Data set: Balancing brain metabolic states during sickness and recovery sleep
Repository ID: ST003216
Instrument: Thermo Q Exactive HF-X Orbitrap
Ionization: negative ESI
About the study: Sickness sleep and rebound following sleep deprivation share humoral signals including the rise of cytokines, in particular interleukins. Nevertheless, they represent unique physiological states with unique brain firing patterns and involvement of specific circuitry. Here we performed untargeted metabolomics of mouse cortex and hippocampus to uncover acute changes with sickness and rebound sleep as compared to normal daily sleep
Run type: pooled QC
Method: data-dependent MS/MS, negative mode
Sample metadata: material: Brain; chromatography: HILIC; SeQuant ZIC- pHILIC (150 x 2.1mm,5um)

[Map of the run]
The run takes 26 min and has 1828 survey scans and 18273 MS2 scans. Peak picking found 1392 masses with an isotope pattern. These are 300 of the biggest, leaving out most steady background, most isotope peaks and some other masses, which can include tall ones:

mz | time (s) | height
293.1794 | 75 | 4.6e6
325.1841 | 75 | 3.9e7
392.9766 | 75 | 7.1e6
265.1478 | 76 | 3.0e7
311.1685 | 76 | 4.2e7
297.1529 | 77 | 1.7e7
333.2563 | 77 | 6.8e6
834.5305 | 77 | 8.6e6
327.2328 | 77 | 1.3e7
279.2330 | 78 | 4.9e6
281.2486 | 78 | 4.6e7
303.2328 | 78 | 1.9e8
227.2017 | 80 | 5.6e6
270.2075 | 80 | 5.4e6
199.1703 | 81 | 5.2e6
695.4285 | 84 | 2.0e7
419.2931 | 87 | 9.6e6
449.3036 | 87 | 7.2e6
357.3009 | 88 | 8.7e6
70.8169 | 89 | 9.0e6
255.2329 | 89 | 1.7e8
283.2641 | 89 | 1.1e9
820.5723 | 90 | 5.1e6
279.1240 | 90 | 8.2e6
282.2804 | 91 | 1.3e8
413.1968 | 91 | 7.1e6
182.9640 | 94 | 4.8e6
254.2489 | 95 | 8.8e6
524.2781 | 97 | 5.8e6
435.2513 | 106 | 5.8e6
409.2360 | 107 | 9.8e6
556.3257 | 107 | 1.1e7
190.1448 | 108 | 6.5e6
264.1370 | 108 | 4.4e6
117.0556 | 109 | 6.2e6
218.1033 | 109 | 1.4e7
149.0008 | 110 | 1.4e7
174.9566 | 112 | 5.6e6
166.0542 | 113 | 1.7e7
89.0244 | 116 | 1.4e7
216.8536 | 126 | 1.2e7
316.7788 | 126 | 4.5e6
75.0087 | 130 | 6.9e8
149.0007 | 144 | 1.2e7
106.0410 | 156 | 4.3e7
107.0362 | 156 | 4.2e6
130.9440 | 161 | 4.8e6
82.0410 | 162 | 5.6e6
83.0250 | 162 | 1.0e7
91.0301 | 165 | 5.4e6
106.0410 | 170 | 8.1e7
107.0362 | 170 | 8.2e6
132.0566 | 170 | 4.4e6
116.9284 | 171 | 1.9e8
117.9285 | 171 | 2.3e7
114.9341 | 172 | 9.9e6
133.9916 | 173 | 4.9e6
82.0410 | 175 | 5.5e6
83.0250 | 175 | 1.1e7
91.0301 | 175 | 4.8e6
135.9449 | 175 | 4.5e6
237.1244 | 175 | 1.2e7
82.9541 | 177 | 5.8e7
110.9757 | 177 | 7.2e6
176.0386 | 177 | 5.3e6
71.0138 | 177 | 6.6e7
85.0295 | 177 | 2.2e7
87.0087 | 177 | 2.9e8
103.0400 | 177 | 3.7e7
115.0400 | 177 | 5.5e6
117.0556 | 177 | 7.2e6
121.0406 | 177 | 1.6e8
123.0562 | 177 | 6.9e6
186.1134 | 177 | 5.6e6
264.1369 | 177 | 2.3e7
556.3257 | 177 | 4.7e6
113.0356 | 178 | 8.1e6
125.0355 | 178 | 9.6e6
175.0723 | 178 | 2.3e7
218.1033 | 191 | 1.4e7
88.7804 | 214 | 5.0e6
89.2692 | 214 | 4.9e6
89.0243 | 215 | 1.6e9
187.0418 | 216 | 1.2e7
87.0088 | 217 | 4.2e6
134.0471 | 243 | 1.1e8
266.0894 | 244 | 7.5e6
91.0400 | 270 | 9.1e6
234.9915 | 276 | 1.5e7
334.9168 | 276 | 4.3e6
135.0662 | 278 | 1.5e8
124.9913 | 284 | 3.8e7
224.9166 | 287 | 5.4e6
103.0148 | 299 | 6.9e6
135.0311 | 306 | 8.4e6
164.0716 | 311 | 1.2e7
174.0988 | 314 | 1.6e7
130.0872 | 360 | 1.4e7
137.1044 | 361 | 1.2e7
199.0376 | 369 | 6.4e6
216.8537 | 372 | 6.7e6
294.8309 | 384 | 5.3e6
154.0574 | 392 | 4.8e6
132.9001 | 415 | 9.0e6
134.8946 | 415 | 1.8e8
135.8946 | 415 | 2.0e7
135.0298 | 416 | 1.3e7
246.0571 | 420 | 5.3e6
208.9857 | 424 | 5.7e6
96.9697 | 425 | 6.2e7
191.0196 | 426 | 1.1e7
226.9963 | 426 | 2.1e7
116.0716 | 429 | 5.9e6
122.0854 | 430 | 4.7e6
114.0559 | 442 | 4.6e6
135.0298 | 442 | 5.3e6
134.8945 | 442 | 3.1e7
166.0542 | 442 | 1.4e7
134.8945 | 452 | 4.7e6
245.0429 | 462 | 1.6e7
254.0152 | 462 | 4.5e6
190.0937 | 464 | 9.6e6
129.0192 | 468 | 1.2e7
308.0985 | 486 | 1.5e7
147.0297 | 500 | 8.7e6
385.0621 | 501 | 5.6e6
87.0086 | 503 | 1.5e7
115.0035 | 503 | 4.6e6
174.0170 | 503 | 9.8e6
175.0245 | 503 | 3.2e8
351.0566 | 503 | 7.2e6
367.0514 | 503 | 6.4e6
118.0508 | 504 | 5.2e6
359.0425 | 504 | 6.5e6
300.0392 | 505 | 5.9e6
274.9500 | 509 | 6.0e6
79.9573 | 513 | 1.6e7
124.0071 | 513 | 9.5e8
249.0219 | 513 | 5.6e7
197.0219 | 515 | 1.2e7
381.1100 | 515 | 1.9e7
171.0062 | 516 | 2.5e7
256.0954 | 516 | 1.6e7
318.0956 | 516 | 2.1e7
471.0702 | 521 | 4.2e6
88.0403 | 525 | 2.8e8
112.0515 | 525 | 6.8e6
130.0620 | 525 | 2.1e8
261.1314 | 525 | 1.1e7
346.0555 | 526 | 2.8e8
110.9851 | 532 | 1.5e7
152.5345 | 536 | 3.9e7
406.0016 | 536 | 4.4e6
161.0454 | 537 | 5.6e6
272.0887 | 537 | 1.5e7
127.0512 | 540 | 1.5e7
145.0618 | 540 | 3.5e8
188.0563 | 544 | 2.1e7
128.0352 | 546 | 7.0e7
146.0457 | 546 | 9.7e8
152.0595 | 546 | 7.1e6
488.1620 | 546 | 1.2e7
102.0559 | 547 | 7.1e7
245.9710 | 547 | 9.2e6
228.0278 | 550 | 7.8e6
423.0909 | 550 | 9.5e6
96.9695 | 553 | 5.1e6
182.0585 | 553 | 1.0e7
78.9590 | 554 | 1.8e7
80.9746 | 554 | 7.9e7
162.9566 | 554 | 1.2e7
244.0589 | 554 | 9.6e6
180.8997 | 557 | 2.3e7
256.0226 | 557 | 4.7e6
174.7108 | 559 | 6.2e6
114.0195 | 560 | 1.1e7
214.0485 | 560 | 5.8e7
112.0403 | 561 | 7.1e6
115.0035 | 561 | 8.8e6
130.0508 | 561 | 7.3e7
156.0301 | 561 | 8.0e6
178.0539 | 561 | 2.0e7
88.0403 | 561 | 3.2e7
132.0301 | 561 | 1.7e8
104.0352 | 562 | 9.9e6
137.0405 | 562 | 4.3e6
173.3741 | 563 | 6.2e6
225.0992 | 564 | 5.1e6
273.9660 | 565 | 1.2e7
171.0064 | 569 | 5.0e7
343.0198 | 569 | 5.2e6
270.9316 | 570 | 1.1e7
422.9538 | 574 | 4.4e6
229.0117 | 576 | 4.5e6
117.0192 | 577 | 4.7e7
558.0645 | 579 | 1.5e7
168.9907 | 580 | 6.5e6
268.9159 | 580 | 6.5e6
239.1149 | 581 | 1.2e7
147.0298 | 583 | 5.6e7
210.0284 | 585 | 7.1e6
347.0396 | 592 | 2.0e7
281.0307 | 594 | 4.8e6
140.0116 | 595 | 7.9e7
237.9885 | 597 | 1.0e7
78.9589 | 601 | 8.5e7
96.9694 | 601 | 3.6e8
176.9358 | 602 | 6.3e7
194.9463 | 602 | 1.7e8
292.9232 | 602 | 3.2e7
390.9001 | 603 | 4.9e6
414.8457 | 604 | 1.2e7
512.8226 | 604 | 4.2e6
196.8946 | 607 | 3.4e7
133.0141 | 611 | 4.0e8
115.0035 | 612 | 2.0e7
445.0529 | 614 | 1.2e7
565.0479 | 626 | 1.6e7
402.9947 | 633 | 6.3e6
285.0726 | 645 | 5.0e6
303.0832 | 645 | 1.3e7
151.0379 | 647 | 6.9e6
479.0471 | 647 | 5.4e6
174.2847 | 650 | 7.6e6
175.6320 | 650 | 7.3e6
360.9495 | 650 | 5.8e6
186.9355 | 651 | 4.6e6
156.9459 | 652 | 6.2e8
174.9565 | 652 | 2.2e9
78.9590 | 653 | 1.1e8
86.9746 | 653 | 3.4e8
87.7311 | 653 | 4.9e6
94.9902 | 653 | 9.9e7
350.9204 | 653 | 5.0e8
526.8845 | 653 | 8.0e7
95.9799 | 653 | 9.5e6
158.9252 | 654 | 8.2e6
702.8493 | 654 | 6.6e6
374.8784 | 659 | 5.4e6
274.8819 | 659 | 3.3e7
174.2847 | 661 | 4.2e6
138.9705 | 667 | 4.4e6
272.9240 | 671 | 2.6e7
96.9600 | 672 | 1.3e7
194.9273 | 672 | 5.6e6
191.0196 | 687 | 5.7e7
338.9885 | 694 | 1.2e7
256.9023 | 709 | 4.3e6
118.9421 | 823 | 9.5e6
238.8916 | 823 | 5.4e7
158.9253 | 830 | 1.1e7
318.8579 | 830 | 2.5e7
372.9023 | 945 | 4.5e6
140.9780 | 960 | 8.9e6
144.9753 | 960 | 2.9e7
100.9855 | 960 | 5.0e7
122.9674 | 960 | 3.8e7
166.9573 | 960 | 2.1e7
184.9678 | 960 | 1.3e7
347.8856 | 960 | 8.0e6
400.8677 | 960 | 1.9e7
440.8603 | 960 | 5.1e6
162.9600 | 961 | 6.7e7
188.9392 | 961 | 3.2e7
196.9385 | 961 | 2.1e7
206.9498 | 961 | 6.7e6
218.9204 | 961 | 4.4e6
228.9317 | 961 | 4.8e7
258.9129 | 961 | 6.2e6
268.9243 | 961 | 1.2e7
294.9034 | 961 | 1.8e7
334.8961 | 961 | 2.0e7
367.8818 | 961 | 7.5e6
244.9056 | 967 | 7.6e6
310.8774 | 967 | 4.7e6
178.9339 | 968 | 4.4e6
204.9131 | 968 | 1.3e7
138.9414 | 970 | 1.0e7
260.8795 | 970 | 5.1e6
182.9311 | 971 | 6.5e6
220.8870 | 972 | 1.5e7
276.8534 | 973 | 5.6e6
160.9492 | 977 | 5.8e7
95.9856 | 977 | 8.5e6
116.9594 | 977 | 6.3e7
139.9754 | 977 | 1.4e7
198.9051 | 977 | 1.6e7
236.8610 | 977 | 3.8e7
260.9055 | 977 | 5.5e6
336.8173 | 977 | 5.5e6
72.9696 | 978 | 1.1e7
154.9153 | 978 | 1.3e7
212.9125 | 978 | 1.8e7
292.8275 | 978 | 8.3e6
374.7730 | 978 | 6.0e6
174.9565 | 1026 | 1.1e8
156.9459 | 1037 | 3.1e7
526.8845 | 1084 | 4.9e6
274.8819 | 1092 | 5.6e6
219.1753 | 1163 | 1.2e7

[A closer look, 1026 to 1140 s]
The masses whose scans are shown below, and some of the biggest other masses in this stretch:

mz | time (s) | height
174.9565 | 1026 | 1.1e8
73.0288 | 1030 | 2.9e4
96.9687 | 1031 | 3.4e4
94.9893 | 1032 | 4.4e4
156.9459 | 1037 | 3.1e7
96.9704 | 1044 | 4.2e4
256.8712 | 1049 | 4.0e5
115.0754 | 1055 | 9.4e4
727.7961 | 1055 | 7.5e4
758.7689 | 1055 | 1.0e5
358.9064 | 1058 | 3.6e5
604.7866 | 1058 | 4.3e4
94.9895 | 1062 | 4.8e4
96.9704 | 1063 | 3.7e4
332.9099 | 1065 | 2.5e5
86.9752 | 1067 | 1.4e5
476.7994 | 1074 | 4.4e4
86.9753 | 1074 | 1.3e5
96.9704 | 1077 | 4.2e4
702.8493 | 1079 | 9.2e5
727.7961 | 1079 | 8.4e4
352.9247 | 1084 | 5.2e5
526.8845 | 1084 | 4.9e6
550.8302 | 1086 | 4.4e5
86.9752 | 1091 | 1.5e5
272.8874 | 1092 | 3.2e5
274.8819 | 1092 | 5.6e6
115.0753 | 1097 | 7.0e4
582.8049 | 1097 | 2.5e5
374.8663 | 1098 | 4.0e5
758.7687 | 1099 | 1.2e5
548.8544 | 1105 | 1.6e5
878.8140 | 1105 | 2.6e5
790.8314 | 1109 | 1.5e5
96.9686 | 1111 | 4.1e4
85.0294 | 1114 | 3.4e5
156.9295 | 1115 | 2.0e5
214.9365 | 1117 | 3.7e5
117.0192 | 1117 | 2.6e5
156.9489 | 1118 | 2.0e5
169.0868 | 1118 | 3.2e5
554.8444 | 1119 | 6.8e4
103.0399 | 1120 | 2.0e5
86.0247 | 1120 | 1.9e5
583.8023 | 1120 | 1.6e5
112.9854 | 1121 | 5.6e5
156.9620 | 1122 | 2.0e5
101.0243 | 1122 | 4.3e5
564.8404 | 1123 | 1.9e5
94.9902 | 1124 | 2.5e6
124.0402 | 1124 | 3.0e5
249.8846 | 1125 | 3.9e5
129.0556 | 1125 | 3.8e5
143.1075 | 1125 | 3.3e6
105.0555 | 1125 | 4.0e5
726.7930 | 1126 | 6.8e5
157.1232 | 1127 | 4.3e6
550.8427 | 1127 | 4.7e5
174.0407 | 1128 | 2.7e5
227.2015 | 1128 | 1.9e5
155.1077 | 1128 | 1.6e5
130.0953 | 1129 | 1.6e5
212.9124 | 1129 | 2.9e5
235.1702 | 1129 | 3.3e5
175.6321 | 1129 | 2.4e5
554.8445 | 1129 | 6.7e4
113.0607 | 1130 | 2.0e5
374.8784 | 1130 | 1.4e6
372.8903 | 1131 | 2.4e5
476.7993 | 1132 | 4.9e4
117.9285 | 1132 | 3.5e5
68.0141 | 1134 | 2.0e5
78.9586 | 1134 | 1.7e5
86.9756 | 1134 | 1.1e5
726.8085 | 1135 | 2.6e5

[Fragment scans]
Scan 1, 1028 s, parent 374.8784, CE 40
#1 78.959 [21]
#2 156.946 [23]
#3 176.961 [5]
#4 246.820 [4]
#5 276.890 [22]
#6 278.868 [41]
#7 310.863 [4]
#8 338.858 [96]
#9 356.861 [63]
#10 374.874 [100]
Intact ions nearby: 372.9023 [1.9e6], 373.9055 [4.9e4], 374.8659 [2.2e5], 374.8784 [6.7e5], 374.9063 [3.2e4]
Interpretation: Likely inorganic or metal-containing ion. Confidence 0.80.

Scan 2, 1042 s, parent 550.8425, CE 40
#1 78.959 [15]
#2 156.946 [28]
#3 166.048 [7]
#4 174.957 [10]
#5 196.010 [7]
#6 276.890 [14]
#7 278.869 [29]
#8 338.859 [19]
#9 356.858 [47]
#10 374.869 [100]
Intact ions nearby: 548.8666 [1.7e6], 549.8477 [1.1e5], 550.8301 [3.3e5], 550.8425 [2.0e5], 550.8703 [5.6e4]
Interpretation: Likely inorganic or metal-containing ion. Confidence 0.80. The spectrum may be mixed.

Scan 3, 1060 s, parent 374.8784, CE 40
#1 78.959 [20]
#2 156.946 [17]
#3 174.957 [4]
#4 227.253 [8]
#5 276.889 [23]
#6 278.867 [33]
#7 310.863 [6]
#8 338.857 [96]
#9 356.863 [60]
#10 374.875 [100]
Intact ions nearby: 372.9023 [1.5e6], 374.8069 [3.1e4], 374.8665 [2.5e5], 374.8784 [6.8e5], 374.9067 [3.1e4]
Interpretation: Likely inorganic or metal-containing ion. Confidence 0.80.

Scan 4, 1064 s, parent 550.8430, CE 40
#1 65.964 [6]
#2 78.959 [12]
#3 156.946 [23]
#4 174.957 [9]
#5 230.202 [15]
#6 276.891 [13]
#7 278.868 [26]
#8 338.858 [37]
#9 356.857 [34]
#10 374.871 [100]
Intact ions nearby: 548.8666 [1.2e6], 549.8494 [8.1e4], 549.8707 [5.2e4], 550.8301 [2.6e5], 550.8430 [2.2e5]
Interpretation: Likely inorganic or metal-containing ion. Confidence 0.80. The spectrum may be mixed.

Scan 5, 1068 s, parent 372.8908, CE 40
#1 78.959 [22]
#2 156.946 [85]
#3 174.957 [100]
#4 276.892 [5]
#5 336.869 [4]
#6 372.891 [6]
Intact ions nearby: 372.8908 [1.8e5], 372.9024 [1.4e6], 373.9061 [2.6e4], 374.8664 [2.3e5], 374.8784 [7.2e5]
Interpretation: Likely inorganic or metal-containing ion. Confidence 0.80. The spectrum may be mixed.

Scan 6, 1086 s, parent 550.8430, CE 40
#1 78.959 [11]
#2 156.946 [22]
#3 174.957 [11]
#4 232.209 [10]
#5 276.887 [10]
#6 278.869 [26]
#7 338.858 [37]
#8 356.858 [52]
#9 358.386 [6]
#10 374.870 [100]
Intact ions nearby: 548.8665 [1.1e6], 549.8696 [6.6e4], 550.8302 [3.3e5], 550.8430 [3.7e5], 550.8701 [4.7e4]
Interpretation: Likely inorganic or metal-containing ion. Confidence 0.80. The spectrum may be mixed.

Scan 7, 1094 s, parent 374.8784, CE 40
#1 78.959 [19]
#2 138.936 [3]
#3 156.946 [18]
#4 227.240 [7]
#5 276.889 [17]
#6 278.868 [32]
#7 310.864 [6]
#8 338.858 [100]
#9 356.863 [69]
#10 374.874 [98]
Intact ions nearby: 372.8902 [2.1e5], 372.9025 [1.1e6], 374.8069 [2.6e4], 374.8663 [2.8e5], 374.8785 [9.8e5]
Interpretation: Likely inorganic or metal-containing ion. Confidence 0.80.

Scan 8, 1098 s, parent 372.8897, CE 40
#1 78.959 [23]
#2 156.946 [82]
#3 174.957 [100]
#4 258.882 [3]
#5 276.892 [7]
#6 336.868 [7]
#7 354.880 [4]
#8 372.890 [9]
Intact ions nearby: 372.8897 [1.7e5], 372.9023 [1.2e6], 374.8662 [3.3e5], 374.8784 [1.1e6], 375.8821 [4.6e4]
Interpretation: Likely inorganic or metal-containing ion. Confidence 0.80. The spectrum may be mixed.

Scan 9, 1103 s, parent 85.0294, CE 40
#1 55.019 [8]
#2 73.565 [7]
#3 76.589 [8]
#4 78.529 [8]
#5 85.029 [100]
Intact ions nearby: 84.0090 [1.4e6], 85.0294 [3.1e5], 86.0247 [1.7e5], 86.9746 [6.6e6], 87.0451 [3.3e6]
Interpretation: The ion is C4H5O2-. Possibly formed in the source.

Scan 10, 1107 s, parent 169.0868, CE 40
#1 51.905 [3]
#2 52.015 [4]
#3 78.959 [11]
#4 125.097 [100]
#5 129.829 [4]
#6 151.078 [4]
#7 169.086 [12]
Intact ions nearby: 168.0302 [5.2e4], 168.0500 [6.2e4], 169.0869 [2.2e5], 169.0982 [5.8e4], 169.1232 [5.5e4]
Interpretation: Neutral losses: CO2 to 125.097. Formula candidates: C9H13O3-, score 0.86.

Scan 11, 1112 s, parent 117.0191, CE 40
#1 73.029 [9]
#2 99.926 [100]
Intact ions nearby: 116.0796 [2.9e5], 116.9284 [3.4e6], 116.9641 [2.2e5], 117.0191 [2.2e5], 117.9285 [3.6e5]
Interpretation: The ion is C4H5O4-. The spectrum may be mixed.

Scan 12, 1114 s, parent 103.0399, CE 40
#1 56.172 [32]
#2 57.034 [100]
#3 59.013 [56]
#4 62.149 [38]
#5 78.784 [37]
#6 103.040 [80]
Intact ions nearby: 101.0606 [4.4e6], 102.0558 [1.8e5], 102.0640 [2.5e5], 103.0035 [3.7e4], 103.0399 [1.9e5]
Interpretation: The ion is C4H7O3-. Confidence 1.00.
Peaks:
103.040 precursor
59.013 C2H3O2- (loss of C2H4O)
57.034 C3H5O- (loss of CH2O2)

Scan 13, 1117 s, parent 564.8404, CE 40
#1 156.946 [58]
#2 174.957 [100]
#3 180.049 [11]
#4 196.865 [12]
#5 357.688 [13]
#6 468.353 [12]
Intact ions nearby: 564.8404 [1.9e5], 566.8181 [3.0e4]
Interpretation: Likely inorganic or metal-containing ion. Confidence 0.65.

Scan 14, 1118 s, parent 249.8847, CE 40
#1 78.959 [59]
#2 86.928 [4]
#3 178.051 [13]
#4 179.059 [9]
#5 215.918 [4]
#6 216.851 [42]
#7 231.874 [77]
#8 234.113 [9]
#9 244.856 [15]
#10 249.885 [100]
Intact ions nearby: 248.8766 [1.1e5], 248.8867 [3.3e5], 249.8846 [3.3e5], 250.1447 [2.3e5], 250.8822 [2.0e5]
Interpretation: Likely inorganic or metal-containing ion. Confidence 0.80.

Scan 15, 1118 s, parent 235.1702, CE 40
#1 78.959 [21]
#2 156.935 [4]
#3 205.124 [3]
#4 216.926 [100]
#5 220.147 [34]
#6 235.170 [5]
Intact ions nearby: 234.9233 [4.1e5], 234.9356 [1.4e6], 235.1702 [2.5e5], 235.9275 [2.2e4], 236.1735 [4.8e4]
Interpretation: C15H23O2-; most likely C15H24O2 as [M-H]-. No structure assigned. Some main peaks are unassigned, so the spectrum may be mixed. The spectrum may be mixed.

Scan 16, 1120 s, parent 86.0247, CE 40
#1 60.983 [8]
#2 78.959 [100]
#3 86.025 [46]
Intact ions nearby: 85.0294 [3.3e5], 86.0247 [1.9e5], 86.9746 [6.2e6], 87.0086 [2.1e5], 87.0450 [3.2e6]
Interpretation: The ion is C3H4NO2-. Another ion of the same compound would help confirm this.

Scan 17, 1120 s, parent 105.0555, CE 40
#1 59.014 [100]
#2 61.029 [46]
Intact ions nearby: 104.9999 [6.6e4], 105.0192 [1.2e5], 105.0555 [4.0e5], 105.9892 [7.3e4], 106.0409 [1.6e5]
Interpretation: Tentatively Diethylene glycol, OCCOCCO or a related isomer (C4H10O3, [M-H]-). Confidence 0.51. Class: Organooxygen compounds.
Candidates for C4H10O3 [M-H]-, with the chance of each:
0.45 Diethylene glycol, OCCOCCO
0.55 none of these
Peaks:
61.029 C2H5O2- (loss of C2H4O)
59.014 C2H3O2- (loss of C2H6O)

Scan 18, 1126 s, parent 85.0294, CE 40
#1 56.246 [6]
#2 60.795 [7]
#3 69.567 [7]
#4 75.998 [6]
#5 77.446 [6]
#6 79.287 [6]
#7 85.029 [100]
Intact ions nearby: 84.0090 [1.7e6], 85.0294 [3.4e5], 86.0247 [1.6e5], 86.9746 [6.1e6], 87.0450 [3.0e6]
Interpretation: The ion is C4H5O2-. A better scan would help confirm this.

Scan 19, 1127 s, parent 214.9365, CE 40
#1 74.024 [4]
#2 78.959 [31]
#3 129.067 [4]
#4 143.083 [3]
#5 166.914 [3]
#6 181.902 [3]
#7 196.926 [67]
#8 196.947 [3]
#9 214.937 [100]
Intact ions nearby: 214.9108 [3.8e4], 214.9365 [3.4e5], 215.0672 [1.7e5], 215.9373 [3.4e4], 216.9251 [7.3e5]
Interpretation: Likely inorganic or metal-containing ion. Confidence 0.80.

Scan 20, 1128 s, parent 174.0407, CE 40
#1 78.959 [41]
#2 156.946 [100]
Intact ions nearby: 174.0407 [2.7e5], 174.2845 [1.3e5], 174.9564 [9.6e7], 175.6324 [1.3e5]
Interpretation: Ion formula probably C6H8NO5-. Some main peaks are unassigned, so the spectrum may be mixed.

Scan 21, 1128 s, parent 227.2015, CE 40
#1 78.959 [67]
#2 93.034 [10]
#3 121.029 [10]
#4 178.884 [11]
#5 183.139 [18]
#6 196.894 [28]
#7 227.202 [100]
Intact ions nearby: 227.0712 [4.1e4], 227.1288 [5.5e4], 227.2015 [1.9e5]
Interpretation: Ion formula probably C14H27O2-.

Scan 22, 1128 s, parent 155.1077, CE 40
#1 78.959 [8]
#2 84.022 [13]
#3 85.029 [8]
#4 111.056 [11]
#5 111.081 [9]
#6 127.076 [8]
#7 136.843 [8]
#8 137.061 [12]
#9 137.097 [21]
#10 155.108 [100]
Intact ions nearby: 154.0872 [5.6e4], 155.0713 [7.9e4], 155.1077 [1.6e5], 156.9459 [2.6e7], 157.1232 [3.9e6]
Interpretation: Tentatively 4-Hydroxynonenal, CCCCCC(O)C=CC=O (C9H16O2, [M-H]-). Confidence 0.52.
Candidates for C9H16O2 [M-H]-, with the chance of each:
0.52 4-Hydroxynonenal, CCCCCC(O)C=CC=O
0.48 none of these
Peaks:
155.108 precursor
137.097 C9H13O- (loss of H2O)
127.076 C7H11O2- (loss of C2H4)
111.081 C7H11O- (loss of C2H4O)
85.029 C4H5O2- (loss of C5H10)

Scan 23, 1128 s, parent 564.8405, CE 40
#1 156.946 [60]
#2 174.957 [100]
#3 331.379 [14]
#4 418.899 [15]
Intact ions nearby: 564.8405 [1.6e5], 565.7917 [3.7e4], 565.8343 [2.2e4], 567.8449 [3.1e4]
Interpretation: Likely inorganic or metal-containing ion. Confidence 0.65.

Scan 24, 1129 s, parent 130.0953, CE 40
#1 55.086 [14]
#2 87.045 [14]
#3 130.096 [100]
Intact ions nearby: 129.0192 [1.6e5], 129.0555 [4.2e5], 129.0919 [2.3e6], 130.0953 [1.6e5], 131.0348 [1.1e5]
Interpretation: The ion is C7H13O2-. The selected precursor is its M+1 isotope peak.

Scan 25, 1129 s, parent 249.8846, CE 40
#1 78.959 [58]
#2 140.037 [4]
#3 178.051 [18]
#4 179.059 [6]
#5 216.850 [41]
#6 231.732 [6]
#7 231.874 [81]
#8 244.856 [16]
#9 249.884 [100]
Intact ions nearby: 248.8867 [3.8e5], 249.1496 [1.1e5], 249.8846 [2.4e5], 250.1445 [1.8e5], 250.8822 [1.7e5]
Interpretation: Likely inorganic or metal-containing ion. Confidence 0.80.

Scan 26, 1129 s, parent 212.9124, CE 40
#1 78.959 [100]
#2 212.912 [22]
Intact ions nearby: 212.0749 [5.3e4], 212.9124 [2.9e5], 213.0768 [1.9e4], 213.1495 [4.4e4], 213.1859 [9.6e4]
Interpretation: Likely inorganic or metal-containing ion. Confidence 0.65.

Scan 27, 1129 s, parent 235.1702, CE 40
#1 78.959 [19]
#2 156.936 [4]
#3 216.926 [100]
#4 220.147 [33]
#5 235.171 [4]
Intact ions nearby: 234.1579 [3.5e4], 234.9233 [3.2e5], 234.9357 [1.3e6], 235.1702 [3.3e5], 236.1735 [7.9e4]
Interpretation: C15H23O2-; most likely C15H24O2 as [M-H]-. No structure assigned. Some main peaks are unassigned, so the spectrum may be mixed. The spectrum may be mixed.

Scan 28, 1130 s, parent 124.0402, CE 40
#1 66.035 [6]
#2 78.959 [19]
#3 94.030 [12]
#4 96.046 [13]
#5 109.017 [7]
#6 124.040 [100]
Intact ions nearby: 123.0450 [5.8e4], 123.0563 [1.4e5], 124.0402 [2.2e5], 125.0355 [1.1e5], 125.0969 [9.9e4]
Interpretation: The ion is C6H6NO2-. Confidence 1.00.
Peaks:
124.040 precursor
109.017 C5H3NO2-•
96.046 C5H6NO- (loss of CO)
94.030 C5H4NO- (loss of CH2O)
66.035 C4H4N- (loss of C2H2O2)

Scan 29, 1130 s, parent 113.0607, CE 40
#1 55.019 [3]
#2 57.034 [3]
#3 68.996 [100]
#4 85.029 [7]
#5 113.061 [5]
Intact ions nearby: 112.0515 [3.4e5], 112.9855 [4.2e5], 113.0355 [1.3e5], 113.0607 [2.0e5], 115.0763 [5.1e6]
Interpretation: C6H9O2-; most likely C6H10O2 as [M-H]-. No structure assigned. Some main peaks are unassigned, so the spectrum may be mixed. The spectrum may be mixed.

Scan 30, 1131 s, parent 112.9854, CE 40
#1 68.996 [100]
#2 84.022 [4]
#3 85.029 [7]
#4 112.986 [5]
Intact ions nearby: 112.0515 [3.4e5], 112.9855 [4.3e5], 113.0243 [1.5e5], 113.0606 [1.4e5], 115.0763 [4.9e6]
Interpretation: Tentatively Trifluoroacetic acid, O=C(O)C(F)(F)F or a related isomer (C2HF3O2, [M-H]-). Confidence 0.52. Class: Carboxylic acids and derivatives.
Candidates for C2HF3O2 [M-H]-, with the chance of each:
0.49 Trifluoroacetic acid, O=C(O)C(F)(F)F
0.51 none of these
Peaks:
112.986 precursor
68.996 CF3- (loss of CO2)

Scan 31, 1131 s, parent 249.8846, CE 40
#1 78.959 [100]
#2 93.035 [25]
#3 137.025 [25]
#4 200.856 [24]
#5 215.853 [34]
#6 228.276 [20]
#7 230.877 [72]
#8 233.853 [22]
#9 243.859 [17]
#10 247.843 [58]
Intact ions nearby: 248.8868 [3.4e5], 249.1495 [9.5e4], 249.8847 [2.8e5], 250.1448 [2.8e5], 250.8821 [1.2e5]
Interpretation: Likely inorganic or metal-containing ion. Confidence 0.80. The spectrum may be mixed.

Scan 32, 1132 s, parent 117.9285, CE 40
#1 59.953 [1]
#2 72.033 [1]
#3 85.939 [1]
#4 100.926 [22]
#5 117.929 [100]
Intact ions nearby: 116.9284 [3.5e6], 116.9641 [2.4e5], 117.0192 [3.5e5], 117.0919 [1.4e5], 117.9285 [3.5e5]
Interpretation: Likely inorganic or metal-containing ion. Confidence 0.65.

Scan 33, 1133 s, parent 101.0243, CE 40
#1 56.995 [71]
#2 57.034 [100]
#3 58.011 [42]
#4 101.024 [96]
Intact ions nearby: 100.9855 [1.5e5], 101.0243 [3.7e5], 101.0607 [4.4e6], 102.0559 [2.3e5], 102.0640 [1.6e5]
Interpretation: The ion is C4H5O3-. The spectrum may be mixed.

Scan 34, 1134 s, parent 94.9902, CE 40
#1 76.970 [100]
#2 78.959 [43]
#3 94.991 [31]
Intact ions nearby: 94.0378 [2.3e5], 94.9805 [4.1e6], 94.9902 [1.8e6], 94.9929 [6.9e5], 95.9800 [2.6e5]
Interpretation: Ion formula probably CH4O3P-. Some main peaks are unassigned, so the spectrum may be mixed. The spectrum may be mixed.

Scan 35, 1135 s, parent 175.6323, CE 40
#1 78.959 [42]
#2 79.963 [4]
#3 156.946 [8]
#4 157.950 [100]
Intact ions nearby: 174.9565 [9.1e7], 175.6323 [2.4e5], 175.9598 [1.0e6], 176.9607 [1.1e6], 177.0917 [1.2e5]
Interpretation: Likely inorganic or metal-containing ion. Confidence 0.80. The spectrum may be mixed.

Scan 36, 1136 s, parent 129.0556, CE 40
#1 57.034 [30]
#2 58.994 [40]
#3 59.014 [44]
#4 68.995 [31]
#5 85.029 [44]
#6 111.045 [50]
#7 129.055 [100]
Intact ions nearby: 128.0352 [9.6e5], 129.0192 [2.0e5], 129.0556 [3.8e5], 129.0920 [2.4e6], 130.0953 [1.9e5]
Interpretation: Ion formula probably C6H9O3-. Confidence 0.77. The spectrum may be mixed.
Peaks:
129.055 precursor
111.045 C6H7O2- (loss of H2O)
85.029 C4H5O2- (loss of C2H4O)
59.014 C2H3O2- (loss of C4H6O)
57.034 C3H5O- (loss of C3H4O2)

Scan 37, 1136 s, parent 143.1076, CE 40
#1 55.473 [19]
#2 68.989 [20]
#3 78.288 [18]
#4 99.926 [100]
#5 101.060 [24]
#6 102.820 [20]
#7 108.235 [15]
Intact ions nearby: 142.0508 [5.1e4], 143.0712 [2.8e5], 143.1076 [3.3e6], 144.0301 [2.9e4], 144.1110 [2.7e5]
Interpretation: C8H15O2-; most likely C8H16O2 as [M-H]-. No structure assigned. Some main peaks are unassigned, so the spectrum may be mixed.

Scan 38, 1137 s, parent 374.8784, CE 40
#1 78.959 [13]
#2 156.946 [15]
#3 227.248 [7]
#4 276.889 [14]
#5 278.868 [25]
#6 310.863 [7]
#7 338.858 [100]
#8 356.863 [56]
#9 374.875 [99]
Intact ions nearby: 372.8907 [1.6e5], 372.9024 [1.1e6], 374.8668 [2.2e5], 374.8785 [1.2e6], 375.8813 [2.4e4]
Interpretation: Likely inorganic or metal-containing ion. Confidence 0.80.

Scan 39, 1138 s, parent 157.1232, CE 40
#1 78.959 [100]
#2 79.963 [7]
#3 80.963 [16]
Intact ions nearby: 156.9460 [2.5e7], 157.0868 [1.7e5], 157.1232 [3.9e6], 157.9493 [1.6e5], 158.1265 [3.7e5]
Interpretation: Ion formula probably C9H17O2-. Some main peaks are unassigned, so the spectrum may be mixed. The spectrum may be mixed.

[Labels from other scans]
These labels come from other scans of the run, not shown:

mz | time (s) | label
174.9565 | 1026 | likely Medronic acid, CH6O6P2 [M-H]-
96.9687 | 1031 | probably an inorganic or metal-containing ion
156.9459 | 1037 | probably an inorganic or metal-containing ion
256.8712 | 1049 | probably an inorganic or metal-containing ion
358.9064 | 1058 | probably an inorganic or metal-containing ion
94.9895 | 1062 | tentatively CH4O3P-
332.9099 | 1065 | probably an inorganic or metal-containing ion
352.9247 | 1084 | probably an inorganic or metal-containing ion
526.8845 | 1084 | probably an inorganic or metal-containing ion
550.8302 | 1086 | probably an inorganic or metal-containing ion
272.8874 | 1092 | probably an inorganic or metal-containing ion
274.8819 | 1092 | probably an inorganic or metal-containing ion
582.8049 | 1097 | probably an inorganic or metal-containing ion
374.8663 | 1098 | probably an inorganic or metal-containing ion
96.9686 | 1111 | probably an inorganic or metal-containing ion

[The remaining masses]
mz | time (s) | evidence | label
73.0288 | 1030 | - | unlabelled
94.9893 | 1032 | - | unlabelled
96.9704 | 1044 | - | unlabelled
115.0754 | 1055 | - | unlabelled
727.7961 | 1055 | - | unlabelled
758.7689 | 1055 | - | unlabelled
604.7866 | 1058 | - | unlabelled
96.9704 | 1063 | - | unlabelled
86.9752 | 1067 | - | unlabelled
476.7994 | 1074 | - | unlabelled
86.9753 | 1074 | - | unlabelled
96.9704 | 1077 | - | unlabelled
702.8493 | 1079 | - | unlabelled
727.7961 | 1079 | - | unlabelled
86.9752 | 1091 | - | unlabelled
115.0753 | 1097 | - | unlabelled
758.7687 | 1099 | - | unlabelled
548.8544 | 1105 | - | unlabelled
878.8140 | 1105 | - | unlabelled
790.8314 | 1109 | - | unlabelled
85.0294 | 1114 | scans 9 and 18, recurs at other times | probably C4H5O2- (perhaps background, or a peak's tail)
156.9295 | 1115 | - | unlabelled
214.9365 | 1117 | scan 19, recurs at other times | probably an inorganic or metal-containing ion (perhaps background, or a peak's tail)
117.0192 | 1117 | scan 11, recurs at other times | probably C4H5O4- (the spectrum may be mixed) (perhaps background, or a peak's tail)
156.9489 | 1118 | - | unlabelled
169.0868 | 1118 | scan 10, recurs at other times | unlabelled (perhaps background, or a peak's tail)
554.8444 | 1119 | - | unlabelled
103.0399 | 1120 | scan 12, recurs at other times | C4H7O3- (perhaps background, or a peak's tail)
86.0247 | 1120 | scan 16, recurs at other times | probably C3H4NO2- (perhaps background, or a peak's tail)
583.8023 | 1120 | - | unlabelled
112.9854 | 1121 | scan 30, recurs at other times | tentatively Trifluoroacetic acid or an isomer, C2HF3O2 [M-H]-, usually a lab contaminant (perhaps background, or a peak's tail)
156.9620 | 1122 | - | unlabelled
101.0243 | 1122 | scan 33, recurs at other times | probably C4H5O3- (the spectrum may be mixed) (perhaps background, or a peak's tail)
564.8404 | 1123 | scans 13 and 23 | probably an inorganic or metal-containing ion
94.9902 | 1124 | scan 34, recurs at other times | tentatively CH4O3P- (the spectrum may be mixed) (perhaps background, or a peak's tail)
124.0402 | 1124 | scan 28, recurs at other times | C6H6NO2- (perhaps background, or a peak's tail)
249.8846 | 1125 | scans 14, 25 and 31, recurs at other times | probably an inorganic or metal-containing ion (perhaps background, or a peak's tail)
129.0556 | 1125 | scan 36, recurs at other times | tentatively C6H9O3- (the spectrum may be mixed) (perhaps background, or a peak's tail)
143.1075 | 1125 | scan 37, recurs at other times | probably C8H16O2 [M-H]- (the spectrum may be mixed) (perhaps background, or a peak's tail)
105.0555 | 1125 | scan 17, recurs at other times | tentatively Diethylene glycol or an isomer, C4H10O3 [M-H]-, usually a lab contaminant (perhaps background, or a peak's tail)
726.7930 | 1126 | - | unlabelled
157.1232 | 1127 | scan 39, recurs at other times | tentatively C9H17O2- (the spectrum may be mixed) (perhaps background, or a peak's tail)
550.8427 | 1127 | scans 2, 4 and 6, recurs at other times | probably an inorganic or metal-containing ion (perhaps background, or a peak's tail)
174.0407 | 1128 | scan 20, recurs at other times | tentatively C6H8NO5- (the spectrum may be mixed) (perhaps background, or a peak's tail)
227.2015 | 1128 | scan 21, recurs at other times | tentatively C14H27O2- (perhaps background, or a peak's tail)
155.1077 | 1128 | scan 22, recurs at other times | tentatively 4-Hydroxynonenal, C9H16O2 [M-H]- (perhaps background, or a peak's tail)
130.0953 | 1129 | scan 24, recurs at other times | perhaps an isotope peak of C7H13O2- (perhaps background, or a peak's tail)
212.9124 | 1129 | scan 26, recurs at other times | probably an inorganic or metal-containing ion (perhaps background, or a peak's tail)
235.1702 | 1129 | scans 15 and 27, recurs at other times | probably C15H24O2 [M-H]- (the spectrum may be mixed) (perhaps background, or a peak's tail)
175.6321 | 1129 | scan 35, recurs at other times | probably an inorganic or metal-containing ion (perhaps background, or a peak's tail)
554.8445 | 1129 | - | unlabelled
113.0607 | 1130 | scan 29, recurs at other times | probably C6H10O2 [M-H]- (the spectrum may be mixed) (perhaps background, or a peak's tail)
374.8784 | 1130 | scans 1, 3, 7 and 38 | probably an inorganic or metal-containing ion
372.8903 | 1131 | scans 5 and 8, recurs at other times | probably an inorganic or metal-containing ion (perhaps background, or a peak's tail)
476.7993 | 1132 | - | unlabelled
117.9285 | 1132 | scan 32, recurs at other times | probably an inorganic or metal-containing ion (perhaps background, or a peak's tail)
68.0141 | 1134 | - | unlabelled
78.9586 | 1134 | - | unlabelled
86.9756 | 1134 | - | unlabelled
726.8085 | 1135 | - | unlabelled